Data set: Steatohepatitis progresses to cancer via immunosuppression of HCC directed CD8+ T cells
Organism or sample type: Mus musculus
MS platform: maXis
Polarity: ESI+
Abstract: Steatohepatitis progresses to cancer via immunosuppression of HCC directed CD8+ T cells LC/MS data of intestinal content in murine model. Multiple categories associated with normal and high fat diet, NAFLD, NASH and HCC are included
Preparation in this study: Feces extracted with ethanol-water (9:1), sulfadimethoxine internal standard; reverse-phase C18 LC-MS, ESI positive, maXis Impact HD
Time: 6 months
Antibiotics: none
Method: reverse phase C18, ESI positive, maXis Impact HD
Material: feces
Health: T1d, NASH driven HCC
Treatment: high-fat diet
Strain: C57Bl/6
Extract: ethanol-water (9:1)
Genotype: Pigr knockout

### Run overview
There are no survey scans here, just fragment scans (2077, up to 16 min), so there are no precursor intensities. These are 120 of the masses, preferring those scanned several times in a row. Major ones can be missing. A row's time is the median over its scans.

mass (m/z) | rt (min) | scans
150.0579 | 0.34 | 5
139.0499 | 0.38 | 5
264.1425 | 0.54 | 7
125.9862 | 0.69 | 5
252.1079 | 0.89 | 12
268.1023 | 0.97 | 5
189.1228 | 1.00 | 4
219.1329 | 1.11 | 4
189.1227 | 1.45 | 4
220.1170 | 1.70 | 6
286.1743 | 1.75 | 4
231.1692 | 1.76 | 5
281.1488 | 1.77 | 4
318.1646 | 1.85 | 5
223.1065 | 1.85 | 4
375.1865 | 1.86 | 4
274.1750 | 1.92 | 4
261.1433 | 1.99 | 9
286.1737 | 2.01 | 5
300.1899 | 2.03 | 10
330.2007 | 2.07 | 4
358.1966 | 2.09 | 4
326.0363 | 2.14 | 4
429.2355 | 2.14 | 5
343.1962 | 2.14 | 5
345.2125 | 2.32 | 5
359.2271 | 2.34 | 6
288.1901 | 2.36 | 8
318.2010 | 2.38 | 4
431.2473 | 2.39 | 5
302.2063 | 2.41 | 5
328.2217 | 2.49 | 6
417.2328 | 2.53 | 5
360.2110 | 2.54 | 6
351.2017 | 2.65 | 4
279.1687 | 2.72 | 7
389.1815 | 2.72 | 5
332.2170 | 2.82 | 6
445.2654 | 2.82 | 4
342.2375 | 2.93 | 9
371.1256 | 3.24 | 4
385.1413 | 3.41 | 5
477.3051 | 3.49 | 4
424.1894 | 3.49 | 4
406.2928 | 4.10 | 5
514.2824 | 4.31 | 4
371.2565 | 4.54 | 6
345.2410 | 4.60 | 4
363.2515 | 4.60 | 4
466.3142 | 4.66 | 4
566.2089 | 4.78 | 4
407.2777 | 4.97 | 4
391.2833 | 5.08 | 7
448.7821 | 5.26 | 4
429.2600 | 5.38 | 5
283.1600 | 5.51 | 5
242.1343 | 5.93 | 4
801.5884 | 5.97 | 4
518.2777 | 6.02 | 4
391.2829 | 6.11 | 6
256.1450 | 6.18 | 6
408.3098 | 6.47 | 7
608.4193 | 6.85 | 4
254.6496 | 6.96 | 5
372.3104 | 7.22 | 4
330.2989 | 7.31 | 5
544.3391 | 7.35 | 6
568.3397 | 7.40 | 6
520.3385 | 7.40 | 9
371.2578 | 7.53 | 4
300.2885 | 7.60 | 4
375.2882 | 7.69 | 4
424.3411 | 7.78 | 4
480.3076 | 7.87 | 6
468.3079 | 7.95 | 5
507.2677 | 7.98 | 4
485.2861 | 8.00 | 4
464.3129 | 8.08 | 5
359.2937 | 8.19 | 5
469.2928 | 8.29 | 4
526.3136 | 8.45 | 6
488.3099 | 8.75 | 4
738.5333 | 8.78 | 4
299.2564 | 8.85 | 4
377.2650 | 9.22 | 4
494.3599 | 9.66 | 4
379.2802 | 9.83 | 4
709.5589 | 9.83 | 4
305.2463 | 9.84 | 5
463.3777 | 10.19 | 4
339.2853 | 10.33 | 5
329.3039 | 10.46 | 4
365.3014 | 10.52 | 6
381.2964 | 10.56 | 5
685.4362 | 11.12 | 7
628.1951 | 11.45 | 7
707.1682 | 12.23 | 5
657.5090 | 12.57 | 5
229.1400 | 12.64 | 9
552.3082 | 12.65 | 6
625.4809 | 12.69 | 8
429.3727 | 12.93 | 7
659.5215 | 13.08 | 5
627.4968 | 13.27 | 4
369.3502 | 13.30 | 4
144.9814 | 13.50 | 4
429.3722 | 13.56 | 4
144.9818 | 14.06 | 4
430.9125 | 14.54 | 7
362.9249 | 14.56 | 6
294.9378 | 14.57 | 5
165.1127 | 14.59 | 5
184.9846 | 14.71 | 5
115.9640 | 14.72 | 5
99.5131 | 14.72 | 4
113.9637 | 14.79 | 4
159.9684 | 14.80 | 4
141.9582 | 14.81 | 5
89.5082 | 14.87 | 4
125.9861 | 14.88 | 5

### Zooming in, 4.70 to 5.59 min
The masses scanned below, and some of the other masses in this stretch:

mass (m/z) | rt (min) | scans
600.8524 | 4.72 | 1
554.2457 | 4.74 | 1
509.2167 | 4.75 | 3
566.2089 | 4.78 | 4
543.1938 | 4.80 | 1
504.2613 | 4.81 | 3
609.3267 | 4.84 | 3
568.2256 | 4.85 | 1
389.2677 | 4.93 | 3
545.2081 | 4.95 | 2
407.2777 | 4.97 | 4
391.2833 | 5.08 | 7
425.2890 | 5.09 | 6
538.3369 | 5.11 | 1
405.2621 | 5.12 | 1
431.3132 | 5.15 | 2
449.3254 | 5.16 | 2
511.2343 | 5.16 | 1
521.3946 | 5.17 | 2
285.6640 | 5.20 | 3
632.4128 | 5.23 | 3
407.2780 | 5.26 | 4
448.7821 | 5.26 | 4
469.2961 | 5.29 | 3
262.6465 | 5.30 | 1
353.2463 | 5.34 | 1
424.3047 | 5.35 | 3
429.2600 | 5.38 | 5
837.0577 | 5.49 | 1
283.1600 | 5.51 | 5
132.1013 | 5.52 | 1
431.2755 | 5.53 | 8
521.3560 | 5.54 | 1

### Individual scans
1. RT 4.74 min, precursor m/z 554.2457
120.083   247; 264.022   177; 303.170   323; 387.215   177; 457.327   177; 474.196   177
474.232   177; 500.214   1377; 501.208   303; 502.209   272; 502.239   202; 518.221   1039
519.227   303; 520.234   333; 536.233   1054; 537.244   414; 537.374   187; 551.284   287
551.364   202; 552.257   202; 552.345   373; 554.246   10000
Losses from the precursor: H2O to 536.233, 3 H2O to 500.214. Candidate ion formulas, none certain: C30H34F2N3O5+ 0.17; C27H35F3N3O6+ 0.11.

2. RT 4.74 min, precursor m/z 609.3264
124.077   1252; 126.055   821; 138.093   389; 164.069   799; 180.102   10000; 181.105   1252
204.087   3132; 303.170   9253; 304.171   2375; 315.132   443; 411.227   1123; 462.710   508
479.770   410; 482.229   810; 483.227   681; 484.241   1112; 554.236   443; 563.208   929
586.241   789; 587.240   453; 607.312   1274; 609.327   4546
Best ion formula, uncertain: C33H45N4O7+. Class: Tetrapyrroles and derivatives.
Assigned peaks: 609.327: C33H45N4O7+ precursor; 484.241: C26H34N3O6+; 411.227: C24H31N2O4+; 315.132: C17H19N2O4+; 303.170: C17H23N2O3+; 204.087: C8H14NO5+; 180.102: C10H14NO2+; 164.069: C9H10NO2+; 126.055: C6H8NO2+

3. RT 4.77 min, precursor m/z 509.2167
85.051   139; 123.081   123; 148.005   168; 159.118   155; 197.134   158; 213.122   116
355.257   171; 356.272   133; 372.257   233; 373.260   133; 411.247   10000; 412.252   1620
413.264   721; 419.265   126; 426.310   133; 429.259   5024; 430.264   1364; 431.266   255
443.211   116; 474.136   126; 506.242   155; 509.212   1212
Likely formula C24H38O8S ([M+Na]+, ion C24H38NaO8S+). Class: Steroids and steroid derivatives.
Assigned peaks: 509.212: C24H38NaO8S+ precursor; 429.259: C24H38NaO5+ (loss of SO3); 413.264: C24H38NaO4+ (loss of O4S); 411.247: C24H36NaO4+ (loss of H2O4S)
Candidates for C24H38O8S [M+Na]+, with the chance of each: CC(CCC(=O)O)C1CCC2C3C(O)CC4CC(OS(=O)(=O)O)CCC4(C)C3CC(=O)C12C (in silico), p=0.13; CC(CCC(=O)O)C1CCC2C3C(OS(=O)(=O)O)CC4CC(=O)CCC4(C)C3CC(O)C12C, p=0.13; CC(CCC(=O)O)C1CCC2C3C(=O)CC4CC(O)CCC4(C)C3CC(OS(=O)(=O)O)C12C (in silico), p=0.03; none of these, p=0.71

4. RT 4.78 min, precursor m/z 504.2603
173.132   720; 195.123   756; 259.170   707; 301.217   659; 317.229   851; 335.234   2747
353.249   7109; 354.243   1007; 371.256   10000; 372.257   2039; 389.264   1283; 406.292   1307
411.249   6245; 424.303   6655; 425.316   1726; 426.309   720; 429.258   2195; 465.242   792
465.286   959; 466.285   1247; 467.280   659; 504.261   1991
Elutes with scan 3, and together they fit one molecule, C24H38O8S, as [M+Na]+ there and [M+NH4]+ here. So this ion is probably C24H42NO8S+.

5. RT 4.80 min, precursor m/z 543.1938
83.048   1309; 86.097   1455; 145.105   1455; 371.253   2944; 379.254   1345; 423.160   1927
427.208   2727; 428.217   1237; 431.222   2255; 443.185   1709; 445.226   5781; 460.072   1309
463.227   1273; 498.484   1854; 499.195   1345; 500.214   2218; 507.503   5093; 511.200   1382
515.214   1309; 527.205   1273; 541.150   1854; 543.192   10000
Losses from the precursor: HPO3 to 463.227. Low-mass fragments fit 86.097 C5H12N+. Possible markers: 86.097 (leucine or isoleucine immonium).

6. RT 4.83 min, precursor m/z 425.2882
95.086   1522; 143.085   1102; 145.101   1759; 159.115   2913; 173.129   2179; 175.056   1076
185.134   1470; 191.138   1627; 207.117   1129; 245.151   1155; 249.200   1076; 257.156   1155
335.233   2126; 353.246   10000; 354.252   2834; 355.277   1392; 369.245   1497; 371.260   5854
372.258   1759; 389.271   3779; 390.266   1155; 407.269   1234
Likely formula C24H40O6 ([M+H]+, ion C24H41O6+). Class: Steroids and steroid derivatives.
Assigned peaks: 389.271: C24H37O4+ (loss of 2 H2O); 371.260: C24H35O3+ (loss of 3 H2O); 353.246: C24H33O2+; 335.233: C24H31O+; 207.117: C16H15+; 145.101: C11H13+; 143.085: C11H11+; 95.086: C7H11+

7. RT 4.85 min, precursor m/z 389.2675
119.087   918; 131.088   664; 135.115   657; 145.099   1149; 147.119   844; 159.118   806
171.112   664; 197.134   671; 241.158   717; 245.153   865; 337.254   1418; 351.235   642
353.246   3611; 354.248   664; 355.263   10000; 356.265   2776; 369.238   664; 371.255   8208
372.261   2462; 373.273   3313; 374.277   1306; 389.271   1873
Composition C24H37O4+; not identified further.

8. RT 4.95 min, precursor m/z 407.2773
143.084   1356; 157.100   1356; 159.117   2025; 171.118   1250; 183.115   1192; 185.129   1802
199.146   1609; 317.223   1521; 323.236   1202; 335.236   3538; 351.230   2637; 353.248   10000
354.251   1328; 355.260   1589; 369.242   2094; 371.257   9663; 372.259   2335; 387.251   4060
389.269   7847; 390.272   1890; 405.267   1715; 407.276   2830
Composition C24H39O5+; not identified further. Class: Steroids and steroid derivatives.
Assigned peaks: 407.276: C24H39O5+ precursor; 389.269: C24H37O4+ (loss of H2O); 371.257: C24H35O3+ (loss of 2 H2O); 353.248: C24H33O2+ (loss of 3 H2O); 335.236: C24H31O+; 323.236: C23H31O+; 317.223: C24H29+; 199.146: C15H19+; 183.115: C14H15+; 159.117: C12H15+; 157.100: C12H13+

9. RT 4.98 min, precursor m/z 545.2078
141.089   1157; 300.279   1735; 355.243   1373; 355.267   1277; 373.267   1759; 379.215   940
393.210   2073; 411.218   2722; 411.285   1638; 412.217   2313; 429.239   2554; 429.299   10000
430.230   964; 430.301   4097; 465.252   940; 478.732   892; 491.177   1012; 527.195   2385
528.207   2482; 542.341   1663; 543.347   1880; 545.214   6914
Losses from the precursor: H2O to 527.195, 3 H2O to 491.177.

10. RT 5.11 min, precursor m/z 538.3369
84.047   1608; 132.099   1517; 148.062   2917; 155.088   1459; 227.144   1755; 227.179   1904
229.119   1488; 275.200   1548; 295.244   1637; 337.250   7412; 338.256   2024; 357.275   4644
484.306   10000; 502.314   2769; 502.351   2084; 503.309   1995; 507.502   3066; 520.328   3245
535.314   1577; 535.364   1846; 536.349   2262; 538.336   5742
Tentatively Glu-CA, CC(CCC(=O)NC(CCC(=O)O)C(=O)O)C1CCC2C3C(O)CC4CC(O)CCC4(C)C3CC(O)C12C or a related isomer (C29H47NO8, [M+H]+).

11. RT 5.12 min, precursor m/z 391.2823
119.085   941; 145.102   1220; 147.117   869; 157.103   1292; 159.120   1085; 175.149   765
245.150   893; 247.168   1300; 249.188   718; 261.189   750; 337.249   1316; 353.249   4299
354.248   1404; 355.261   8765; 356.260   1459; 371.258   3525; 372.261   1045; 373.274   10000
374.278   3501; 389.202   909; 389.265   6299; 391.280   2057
Composition C24H39O4+; not identified further. Class: Steroids and steroid derivatives.
Assigned peaks: 391.280: C24H39O4+ precursor; 373.274: C24H37O3+ (loss of H2O); 355.261: C24H35O2+ (loss of 2 H2O); 337.249: C24H33O+ (loss of 3 H2O); 247.168: C16H23O2+; 147.117: C11H15+; 145.102: C11H13+; 119.085: C9H11+

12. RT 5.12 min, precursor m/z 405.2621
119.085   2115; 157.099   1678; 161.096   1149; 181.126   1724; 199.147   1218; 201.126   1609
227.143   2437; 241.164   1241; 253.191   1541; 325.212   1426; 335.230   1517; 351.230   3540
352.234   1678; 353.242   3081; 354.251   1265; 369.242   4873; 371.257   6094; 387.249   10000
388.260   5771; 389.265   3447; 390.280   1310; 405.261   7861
Likely formula C24H36O5 ([M+H]+, ion C24H37O5+).

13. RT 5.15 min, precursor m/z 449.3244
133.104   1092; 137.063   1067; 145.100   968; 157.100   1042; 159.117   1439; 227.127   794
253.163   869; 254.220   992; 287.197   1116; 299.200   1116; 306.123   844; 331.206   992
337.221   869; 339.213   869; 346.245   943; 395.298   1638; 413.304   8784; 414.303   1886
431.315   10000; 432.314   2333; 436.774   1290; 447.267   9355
Likely formula C27H44O5 ([M+H]+, ion C27H45O5+).
Assigned peaks: 431.315: C27H43O4+ (loss of H2O); 413.304: C27H41O3+ (loss of 2 H2O); 339.213: C19H31O5+; 287.197: C19H27O2+; 227.127: C12H19O4+; 159.117: C12H15+; 157.100: C12H13+; 145.100: C11H13+

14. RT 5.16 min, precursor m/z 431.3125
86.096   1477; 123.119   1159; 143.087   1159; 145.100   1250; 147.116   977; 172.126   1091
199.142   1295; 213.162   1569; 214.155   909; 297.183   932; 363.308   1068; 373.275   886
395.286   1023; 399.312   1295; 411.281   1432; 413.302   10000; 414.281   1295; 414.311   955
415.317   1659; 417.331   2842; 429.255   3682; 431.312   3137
Appears at about the same time as scan 13, and the two masses fit one molecule, C27H44O5, as [M+H]+ there and [M+H-H2O]+ here. Without that clue: Losses from the precursor: H2O to 413.302. Low-mass fragments fit 86.096 C5H12N+.

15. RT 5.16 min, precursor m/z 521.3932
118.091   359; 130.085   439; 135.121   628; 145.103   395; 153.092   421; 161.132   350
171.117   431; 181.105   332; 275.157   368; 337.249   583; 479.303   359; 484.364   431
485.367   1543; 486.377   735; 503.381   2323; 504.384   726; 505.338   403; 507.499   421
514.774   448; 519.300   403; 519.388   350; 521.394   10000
Best ion formula, uncertain: C30H53N2O5+.

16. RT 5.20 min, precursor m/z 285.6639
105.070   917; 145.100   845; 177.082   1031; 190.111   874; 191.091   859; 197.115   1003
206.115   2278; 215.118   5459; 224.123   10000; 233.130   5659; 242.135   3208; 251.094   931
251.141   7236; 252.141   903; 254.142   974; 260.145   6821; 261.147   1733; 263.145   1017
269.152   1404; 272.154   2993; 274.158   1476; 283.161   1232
Unknown.

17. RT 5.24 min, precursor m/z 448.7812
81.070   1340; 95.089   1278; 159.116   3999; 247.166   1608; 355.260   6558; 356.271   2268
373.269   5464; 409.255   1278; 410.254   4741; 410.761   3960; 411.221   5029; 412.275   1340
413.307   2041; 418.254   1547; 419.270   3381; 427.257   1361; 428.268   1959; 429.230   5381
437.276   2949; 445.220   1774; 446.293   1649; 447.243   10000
Low-mass fragments fit 81.070 C6H9+.

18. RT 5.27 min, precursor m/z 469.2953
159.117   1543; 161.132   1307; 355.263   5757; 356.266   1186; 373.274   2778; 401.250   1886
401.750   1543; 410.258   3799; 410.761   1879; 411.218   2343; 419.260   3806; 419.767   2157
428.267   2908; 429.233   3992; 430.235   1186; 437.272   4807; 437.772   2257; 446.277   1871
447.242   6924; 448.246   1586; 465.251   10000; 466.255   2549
Low-mass fragments fit 161.132 C12H17+, 159.117 C12H15+.

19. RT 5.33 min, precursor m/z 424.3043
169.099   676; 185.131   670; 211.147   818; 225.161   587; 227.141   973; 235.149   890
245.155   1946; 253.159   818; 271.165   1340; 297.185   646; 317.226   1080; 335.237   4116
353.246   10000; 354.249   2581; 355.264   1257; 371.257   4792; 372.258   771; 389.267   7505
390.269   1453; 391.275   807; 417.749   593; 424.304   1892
Tentatively 7-Ketodeoxycholic acid, CC(CCC(=O)O)C1CCC2C3C(=O)CC4CC(O)CCC4(C)C3CC(O)C12C (C24H38O5, [M+NH4]+). Class: Steroids and steroid derivatives.
Assigned peaks: 424.304: C24H42NO5+ precursor; 389.267: C24H37O4+ (loss of H2O + NH3); 371.257: C24H35O3+ (loss of 2 H2O + NH3); 353.246: C24H33O2+; 335.237: C24H31O+; 227.141: C16H19O+; 211.147: C16H19+; 185.131: C14H17+
Candidates for C24H38O5 [M+NH4]+, with the chance of each: 7-Ketodeoxycholic acid, CC(CCC(=O)O)C1CCC2C3C(=O)CC4CC(O)CCC4(C)C3CC(O)C12C, p=0.64; none of these, p=0.36

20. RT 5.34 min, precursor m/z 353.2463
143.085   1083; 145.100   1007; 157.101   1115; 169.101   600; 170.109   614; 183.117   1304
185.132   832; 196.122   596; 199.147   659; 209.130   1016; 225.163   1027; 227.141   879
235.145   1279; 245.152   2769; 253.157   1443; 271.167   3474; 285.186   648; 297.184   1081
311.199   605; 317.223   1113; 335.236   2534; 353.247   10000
Composition C24H33O2+; not identified further. Class: Steroids and steroid derivatives.
Assigned peaks: 353.247: C24H33O2+ precursor; 335.236: C24H31O+ (loss of H2O); 317.223: C24H29+ (loss of 2 H2O); 311.199: C21H27O2+ (loss of C3H6); 297.184: C20H25O2+ (loss of C4H8); 285.186: C19H25O2+ (loss of C5H8); 271.167: C18H23O2+ (loss of C6H10); 253.157: C18H21O+; 245.152: C16H21O2+; 235.145: C18H19+; 227.141: C16H19O+; 225.163: C17H21+; 209.130: C16H17+; 199.147: C15H19+; 185.132: C14H17+; 183.117: C14H15+; 169.101: C13H13+; 157.101: C12H13+; 145.100: C11H13+; 143.085: C11H11+

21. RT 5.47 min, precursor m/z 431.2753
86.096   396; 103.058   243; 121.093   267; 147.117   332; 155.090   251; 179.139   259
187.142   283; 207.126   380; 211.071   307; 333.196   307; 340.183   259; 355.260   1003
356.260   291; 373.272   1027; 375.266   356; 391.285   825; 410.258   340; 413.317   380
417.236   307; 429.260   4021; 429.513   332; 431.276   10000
Best ion formula, uncertain: C24H40NaO5+.

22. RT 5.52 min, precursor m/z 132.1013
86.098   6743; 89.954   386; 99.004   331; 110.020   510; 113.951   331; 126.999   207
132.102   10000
Composition C6H14NO2+; not identified further.

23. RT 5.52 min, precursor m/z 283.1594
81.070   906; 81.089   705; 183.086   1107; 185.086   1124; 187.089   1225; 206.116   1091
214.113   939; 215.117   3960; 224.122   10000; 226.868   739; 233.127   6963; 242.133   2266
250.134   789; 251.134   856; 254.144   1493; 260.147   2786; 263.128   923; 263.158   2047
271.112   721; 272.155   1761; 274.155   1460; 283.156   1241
Best ion formula, uncertain: C12H24N2NaO4+. A better scan would help confirm this. Some main peaks are unassigned, so the spectrum may be mixed.

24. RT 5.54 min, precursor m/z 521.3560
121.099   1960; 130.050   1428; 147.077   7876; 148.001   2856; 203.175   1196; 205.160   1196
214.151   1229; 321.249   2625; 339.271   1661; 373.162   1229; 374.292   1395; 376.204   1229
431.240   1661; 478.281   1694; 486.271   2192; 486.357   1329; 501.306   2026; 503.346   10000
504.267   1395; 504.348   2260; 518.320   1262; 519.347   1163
Best ion formula, uncertain: C29H49N2O6+.

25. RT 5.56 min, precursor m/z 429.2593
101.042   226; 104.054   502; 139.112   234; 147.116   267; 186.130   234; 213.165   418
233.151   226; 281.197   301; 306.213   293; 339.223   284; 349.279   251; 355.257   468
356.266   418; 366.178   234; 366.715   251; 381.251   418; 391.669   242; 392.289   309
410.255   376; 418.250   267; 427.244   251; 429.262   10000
This mass peaks at the same time as that of scan 19, and the two masses fit one molecule, C24H38O5, as [M+NH4]+ there and [M+Na]+ here. So this ion is probably C24H38NaO5+.

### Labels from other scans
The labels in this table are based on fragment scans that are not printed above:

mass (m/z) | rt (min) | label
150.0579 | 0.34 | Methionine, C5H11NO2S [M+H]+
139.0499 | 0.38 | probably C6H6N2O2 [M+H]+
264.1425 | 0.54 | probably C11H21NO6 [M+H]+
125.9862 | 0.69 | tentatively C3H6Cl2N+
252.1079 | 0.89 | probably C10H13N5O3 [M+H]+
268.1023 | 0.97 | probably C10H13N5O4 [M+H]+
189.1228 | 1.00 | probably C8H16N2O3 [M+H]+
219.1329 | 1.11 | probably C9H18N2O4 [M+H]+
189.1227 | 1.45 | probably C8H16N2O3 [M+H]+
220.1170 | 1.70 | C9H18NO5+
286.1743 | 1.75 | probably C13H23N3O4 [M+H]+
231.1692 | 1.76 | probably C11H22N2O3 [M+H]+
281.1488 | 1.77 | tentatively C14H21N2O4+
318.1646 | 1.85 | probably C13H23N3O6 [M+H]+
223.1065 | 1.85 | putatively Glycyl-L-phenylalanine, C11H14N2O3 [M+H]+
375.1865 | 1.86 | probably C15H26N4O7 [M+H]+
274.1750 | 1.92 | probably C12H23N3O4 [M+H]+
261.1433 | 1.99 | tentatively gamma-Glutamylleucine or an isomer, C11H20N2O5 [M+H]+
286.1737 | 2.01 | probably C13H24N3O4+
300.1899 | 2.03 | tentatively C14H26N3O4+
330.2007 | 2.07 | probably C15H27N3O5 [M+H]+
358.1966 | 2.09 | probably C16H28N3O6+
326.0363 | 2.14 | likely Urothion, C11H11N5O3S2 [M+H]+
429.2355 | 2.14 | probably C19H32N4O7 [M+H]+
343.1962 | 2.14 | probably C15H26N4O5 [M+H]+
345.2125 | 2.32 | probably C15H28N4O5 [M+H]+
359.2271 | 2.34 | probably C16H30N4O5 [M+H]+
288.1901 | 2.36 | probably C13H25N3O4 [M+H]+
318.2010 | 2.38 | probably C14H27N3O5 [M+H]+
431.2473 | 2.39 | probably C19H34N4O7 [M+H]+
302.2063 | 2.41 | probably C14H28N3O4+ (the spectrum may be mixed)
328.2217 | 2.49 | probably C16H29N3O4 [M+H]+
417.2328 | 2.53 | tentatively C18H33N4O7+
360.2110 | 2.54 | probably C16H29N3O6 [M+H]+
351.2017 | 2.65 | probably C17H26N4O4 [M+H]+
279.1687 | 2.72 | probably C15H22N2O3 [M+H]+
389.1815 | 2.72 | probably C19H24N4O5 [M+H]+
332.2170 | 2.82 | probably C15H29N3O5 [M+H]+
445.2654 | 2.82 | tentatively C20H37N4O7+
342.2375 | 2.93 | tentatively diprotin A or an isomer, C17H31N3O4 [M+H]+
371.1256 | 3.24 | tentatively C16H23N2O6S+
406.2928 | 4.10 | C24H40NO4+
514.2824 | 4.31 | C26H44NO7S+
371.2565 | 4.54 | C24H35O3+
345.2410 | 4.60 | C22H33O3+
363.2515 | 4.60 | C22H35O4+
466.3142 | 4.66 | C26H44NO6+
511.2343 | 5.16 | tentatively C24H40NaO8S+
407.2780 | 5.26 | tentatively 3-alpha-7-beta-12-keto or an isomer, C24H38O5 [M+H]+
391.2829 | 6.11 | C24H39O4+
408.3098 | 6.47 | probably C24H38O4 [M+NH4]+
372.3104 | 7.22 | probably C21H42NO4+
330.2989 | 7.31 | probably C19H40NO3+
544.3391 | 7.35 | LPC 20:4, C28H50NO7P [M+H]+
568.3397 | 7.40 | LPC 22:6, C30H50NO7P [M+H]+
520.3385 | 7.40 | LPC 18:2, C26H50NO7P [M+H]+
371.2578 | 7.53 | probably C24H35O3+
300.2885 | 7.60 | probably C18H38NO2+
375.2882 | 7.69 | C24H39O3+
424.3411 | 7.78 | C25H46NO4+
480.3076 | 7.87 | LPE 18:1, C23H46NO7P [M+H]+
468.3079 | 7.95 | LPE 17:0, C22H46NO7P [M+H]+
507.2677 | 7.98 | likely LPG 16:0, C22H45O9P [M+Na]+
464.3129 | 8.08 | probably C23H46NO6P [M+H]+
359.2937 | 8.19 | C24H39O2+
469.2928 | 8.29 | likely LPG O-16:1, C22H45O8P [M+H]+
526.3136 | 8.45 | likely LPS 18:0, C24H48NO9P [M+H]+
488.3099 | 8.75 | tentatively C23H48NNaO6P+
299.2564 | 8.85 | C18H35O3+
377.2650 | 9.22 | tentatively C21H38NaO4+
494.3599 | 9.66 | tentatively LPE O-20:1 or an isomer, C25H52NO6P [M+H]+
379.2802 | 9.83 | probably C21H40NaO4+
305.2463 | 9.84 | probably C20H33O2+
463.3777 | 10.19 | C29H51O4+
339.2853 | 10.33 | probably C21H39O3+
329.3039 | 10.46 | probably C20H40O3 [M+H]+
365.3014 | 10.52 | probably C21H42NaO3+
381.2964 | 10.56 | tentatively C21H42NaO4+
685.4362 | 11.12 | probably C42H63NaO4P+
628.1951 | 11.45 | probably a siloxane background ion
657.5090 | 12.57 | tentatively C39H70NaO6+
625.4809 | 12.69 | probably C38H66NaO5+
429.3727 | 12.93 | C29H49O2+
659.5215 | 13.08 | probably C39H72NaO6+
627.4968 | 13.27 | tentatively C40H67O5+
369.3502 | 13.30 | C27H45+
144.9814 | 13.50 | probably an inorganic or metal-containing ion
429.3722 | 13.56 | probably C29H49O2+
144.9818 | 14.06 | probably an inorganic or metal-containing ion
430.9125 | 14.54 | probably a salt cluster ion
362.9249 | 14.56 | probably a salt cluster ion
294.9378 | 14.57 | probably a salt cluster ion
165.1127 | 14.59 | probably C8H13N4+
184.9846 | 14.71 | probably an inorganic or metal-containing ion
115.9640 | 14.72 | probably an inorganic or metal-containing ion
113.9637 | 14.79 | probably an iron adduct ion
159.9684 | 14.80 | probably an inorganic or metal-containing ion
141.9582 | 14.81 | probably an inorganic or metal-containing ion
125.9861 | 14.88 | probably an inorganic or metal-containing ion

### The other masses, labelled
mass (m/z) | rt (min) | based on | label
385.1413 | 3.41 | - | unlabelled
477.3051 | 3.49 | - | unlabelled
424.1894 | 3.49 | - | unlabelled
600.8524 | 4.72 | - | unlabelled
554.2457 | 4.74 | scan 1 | unlabelled
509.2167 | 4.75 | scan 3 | probably C24H38O8S [M+Na]+
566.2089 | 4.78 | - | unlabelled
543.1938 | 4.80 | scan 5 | unlabelled
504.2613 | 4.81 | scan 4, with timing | probably [M+NH4]+ of the molecule that gives 509.2167 (C24H38O8S)
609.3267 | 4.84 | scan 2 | tentatively C33H45N4O7+
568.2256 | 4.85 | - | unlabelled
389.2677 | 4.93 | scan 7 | probably C24H37O4+
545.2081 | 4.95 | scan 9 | unlabelled
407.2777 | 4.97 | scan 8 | C24H39O5+
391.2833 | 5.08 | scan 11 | C24H39O4+
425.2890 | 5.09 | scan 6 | probably C24H40O6 [M+H]+
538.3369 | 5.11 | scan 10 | tentatively Glu-CA or an isomer, C29H47NO8 [M+H]+
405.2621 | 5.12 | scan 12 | probably C24H36O5 [M+H]+
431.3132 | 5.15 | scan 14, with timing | probably [M+H-H2O]+ of the molecule that gives 449.3254 (C27H44O5)
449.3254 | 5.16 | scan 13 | probably C27H44O5 [M+H]+
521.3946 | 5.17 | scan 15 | tentatively C30H53N2O5+
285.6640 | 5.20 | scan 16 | unlabelled
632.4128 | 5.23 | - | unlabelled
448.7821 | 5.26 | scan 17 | unlabelled
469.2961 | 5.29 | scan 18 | unlabelled
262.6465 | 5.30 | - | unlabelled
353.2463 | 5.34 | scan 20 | C24H33O2+
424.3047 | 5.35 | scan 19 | tentatively 7-Ketodeoxycholic acid, C24H38O5 [M+NH4]+
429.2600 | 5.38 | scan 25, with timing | probably [M+Na]+ of the molecule that gives 424.3047 (tentatively 7-Ketodeoxycholic acid)
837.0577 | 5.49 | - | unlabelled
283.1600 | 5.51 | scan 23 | tentatively C12H24N2NaO4+ (the spectrum may be mixed)
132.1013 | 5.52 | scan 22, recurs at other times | probably C6H14NO2+ (perhaps background, or a peak's tail)
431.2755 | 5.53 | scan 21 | tentatively C24H40NaO5+
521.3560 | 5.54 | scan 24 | tentatively C29H49N2O6+
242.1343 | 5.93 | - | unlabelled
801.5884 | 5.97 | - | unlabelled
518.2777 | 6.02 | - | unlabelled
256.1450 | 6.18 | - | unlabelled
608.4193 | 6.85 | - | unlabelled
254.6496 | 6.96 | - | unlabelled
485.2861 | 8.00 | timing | probably [M+H]+ of the molecule that gives 507.2677 (likely LPG 16:0)
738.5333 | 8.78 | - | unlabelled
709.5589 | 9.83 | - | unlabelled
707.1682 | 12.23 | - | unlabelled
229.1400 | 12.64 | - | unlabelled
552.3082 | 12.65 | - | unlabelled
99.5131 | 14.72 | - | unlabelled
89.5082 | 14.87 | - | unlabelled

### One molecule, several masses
- At 4.75 min, 2 masses probably come from one molecule, C24H38O8S: 509.2167 [M+Na]+ and 504.2613 [M+NH4]+.
- At 5.16 min, 2 masses probably come from one molecule, C27H44O5: 449.3254 [M+H]+ and 431.3132 [M+H-H2O]+.
- At 5.35 min, 2 masses probably come from one molecule, tentatively 7-Ketodeoxycholic acid (C24H38O5): 424.3047 [M+NH4]+ and 429.2600 [M+Na]+.
- At 7.98 min, 2 masses probably come from one molecule, likely LPG 16:0 (C22H45O9P): 507.2677 [M+Na]+ and 485.2861 [M+H]+.